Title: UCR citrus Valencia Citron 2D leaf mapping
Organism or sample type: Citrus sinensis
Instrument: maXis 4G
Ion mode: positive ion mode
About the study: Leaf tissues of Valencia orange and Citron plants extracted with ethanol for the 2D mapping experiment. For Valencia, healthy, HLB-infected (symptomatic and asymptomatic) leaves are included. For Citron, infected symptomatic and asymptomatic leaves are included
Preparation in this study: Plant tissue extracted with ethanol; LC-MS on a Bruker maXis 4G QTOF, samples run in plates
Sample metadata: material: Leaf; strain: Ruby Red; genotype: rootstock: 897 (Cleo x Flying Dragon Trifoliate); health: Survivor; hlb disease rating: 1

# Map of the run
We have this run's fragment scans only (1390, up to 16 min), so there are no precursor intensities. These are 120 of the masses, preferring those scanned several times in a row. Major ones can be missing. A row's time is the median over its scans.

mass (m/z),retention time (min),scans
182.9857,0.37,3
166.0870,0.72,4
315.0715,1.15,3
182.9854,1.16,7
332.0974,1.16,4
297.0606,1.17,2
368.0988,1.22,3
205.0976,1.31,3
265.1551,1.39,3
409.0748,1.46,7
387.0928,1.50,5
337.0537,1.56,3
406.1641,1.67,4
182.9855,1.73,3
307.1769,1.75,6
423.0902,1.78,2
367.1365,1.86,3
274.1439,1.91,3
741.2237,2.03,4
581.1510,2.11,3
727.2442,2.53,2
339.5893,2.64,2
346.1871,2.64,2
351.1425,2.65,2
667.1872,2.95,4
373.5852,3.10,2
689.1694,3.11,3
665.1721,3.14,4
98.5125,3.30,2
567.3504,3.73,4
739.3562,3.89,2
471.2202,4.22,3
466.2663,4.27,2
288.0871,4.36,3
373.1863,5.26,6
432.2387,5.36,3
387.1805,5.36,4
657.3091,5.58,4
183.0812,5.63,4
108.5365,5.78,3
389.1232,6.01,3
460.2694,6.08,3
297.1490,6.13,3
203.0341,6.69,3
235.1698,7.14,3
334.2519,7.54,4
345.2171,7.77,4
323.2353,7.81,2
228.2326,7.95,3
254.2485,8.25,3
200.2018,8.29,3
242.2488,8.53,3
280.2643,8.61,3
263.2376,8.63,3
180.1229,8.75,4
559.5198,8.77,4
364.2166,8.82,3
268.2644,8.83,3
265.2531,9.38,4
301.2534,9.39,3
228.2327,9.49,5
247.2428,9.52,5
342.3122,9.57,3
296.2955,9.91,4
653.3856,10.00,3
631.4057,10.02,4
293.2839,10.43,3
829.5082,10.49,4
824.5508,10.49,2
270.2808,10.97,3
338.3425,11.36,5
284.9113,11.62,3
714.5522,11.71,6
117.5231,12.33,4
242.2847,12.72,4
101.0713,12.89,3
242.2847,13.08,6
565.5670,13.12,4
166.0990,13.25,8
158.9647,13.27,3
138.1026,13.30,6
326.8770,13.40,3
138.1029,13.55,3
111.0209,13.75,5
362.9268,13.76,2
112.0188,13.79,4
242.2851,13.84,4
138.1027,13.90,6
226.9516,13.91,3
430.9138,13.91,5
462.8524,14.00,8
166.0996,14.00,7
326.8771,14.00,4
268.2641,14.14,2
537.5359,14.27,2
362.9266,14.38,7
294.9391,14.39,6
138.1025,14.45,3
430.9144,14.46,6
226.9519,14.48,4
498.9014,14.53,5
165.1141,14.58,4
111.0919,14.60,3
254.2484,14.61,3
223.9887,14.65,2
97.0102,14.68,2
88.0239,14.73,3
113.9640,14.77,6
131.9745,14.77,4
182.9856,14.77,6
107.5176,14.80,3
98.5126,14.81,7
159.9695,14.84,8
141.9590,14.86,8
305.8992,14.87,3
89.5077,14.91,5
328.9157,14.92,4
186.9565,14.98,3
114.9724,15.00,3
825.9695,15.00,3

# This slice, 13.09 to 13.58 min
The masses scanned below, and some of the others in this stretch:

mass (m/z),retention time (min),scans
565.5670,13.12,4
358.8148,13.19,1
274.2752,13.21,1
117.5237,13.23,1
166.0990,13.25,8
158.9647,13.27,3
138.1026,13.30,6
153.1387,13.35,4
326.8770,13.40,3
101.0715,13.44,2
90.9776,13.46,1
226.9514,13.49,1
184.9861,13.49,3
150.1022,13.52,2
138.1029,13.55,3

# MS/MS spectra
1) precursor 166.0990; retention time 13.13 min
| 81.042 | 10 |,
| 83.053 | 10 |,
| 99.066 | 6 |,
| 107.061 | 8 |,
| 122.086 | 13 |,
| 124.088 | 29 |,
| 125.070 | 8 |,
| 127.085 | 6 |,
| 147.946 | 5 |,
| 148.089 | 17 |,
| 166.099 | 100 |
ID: Neutral losses: H2O to 148.089, C2H2O to 124.088.

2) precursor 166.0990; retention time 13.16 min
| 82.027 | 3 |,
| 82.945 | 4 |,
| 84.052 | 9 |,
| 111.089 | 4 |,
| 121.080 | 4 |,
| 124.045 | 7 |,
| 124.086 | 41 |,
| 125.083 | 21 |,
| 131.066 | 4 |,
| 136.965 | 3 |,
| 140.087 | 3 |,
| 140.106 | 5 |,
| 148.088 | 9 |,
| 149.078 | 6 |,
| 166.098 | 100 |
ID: Ion formula probably C8H12N3O+. A better scan would help confirm this. Confidence 0.79.
Peaks:
  124.086: C6H10N3+ (C2H2O lost)
  166.098: C8H12N3O+ precursor
Structure candidates for C8H11N3O [M+H]+, most likely first:
  N-(2,5-dimethylpyrimidin-4-yl)acetamide, CC(=O)Nc1nc(C)ncc1C (in silico) (6%)
  CC(=O)Nc1cnc(C)nc1C (in silico) (3%)
  CC(=O)Nc1nc(C)cnc1C (in silico) (3%)
  something else (88%)

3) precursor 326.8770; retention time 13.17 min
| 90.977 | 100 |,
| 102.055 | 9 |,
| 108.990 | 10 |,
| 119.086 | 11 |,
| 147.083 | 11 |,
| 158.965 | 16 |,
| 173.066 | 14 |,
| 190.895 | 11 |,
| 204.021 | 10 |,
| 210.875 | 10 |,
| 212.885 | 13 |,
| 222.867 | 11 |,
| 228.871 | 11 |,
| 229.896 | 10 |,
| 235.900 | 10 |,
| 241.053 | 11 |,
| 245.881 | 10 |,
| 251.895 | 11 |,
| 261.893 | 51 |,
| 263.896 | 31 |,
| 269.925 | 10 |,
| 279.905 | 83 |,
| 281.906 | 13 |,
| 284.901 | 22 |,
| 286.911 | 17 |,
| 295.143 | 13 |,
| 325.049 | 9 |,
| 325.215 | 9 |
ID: Fragments with one fitting formula: 119.086 C9H11+, 102.055 C4H8NO2+.

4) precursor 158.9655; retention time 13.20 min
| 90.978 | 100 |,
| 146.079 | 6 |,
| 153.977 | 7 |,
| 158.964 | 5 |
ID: Reads as salt cluster ion. A better scan would help confirm this. Confidence 0.93.

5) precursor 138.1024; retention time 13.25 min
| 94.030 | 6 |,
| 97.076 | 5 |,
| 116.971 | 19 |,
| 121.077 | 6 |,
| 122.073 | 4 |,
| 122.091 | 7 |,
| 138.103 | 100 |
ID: Likely formula C7H11N3 ([M+H]+, ion C7H12N3+).

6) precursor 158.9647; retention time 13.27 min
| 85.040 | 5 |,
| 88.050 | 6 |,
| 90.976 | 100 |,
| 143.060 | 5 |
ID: Reads as salt cluster ion. A better scan would help confirm this. Confidence 0.95.

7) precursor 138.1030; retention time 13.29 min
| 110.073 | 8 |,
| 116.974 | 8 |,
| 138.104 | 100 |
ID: The ion is C7H12N3+. A better scan would help confirm this.

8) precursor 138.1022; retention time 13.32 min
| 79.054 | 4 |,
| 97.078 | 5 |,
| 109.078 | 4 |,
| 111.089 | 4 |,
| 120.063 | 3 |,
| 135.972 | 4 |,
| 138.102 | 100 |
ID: The ion is C7H12N3+. A better scan would help confirm this.

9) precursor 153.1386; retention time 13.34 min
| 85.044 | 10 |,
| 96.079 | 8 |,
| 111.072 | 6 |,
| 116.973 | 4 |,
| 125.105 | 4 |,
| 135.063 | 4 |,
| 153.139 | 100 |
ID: Ion formula probably C9H17N2+.

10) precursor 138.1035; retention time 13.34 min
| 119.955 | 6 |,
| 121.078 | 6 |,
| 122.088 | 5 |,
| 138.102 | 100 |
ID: Ion formula probably C7H12N3+. A better scan would help confirm this.

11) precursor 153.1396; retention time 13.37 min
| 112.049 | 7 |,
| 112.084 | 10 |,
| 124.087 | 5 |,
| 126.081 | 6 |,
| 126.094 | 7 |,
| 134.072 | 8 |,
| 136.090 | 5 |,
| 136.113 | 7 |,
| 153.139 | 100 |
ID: Ion formula probably C9H17N2+. A better scan would help confirm this.

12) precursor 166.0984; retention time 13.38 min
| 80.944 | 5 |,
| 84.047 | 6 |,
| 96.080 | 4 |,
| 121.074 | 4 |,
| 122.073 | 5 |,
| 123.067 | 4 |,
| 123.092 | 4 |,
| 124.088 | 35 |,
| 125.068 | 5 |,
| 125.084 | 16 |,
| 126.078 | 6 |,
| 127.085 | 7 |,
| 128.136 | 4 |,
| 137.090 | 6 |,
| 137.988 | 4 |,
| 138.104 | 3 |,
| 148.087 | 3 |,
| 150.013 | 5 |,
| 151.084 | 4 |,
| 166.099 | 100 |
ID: Neutral losses: C2H2O to 124.088, HNCO to 123.092. Candidate ion formulas, none certain: C8H12N3O+, score 0.59. If right, neutral C8H11N3O, [M+H]+. Under C8H12N3O+: fragment formulas: 148.087 C8H10N3+, 127.085 C6H11N2O+, 124.088 C6H10N3+, 123.092 C7H11N2+, 121.074 C7H9N2+, 96.080 C6H10N+.

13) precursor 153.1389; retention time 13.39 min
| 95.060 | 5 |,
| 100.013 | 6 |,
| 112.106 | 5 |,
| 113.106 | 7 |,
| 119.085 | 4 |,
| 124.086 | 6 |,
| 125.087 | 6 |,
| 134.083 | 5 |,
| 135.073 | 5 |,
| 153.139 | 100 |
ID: Ion formula probably C9H17N2+.

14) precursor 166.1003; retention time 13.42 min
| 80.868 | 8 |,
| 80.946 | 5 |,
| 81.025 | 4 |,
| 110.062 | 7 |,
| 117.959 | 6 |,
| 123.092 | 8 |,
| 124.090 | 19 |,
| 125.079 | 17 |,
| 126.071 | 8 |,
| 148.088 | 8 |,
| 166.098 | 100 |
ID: Neutral losses: C2H2O to 124.090.

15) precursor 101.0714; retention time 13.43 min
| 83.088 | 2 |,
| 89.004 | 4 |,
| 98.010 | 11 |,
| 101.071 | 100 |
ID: Ion formula probably C4H9N2O+. A better scan would help confirm this.

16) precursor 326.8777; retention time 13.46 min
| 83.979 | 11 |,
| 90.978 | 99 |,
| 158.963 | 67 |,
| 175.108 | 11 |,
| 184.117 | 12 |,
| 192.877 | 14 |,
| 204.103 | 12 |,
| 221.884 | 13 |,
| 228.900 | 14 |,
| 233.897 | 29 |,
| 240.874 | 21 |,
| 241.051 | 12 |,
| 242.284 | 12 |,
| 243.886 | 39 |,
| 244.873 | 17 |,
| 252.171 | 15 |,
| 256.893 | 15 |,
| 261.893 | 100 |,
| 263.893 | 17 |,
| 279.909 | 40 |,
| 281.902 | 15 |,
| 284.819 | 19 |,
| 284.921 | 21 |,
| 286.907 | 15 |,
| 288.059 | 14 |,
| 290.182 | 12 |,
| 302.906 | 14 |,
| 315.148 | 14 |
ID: Reads as inorganic or metal-containing ion. A better scan would help confirm this. Confidence 0.78.

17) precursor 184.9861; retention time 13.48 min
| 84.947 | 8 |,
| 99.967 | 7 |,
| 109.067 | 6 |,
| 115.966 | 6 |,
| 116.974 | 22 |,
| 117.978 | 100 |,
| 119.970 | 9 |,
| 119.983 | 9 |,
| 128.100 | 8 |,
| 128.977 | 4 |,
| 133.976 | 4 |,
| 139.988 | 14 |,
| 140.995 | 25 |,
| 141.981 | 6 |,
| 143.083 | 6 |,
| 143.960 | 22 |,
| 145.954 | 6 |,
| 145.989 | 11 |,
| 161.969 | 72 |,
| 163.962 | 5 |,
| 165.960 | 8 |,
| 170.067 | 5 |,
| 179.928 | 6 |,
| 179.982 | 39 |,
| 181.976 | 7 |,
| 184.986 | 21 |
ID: Reads as inorganic or metal-containing ion. Confidence 0.80.

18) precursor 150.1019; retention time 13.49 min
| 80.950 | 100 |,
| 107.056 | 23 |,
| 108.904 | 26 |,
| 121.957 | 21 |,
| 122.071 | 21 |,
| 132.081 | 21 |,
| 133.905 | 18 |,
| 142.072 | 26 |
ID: Neutral losses: C2H4 to 122.071.

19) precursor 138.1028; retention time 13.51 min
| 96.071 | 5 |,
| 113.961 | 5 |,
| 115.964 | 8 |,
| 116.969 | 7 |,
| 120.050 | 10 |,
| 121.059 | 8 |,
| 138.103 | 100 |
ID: Ion formula probably C7H12N3+. A better scan would help confirm this.

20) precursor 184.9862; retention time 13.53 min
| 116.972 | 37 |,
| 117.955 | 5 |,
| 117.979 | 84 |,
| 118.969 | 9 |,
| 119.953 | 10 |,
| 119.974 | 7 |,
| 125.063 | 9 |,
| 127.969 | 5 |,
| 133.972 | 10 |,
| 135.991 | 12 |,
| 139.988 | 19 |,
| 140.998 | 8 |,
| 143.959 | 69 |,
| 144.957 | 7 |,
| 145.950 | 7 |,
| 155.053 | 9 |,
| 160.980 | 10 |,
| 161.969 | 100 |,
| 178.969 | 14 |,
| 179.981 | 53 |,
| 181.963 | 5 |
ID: Reads as inorganic or metal-containing ion. Confidence 0.80.

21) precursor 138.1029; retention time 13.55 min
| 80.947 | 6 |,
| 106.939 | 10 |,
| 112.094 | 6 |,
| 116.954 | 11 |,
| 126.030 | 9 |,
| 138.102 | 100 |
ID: Ion formula probably C7H12N3+.

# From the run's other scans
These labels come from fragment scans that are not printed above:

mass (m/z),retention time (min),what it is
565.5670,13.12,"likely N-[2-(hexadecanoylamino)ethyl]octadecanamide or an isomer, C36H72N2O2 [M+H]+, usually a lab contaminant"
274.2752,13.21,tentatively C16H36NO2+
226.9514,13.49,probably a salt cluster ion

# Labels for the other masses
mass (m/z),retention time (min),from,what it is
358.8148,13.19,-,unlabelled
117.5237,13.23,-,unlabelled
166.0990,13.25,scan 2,tentatively C8H12N3O+
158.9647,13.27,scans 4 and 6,probably a salt cluster ion
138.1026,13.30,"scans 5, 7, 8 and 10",probably C7H11N3 [M+H]+
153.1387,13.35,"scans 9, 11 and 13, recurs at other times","tentatively C9H17N2+ (perhaps background, or a peak's tail)"
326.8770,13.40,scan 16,probably an inorganic or metal-containing ion
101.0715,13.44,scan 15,tentatively C4H9N2O+
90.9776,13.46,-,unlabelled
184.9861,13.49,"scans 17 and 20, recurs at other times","probably an inorganic or metal-containing ion (perhaps background, or a peak's tail)"
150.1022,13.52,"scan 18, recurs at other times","unlabelled (perhaps background, or a peak's tail)"
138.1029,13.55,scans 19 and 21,tentatively C7H12N3+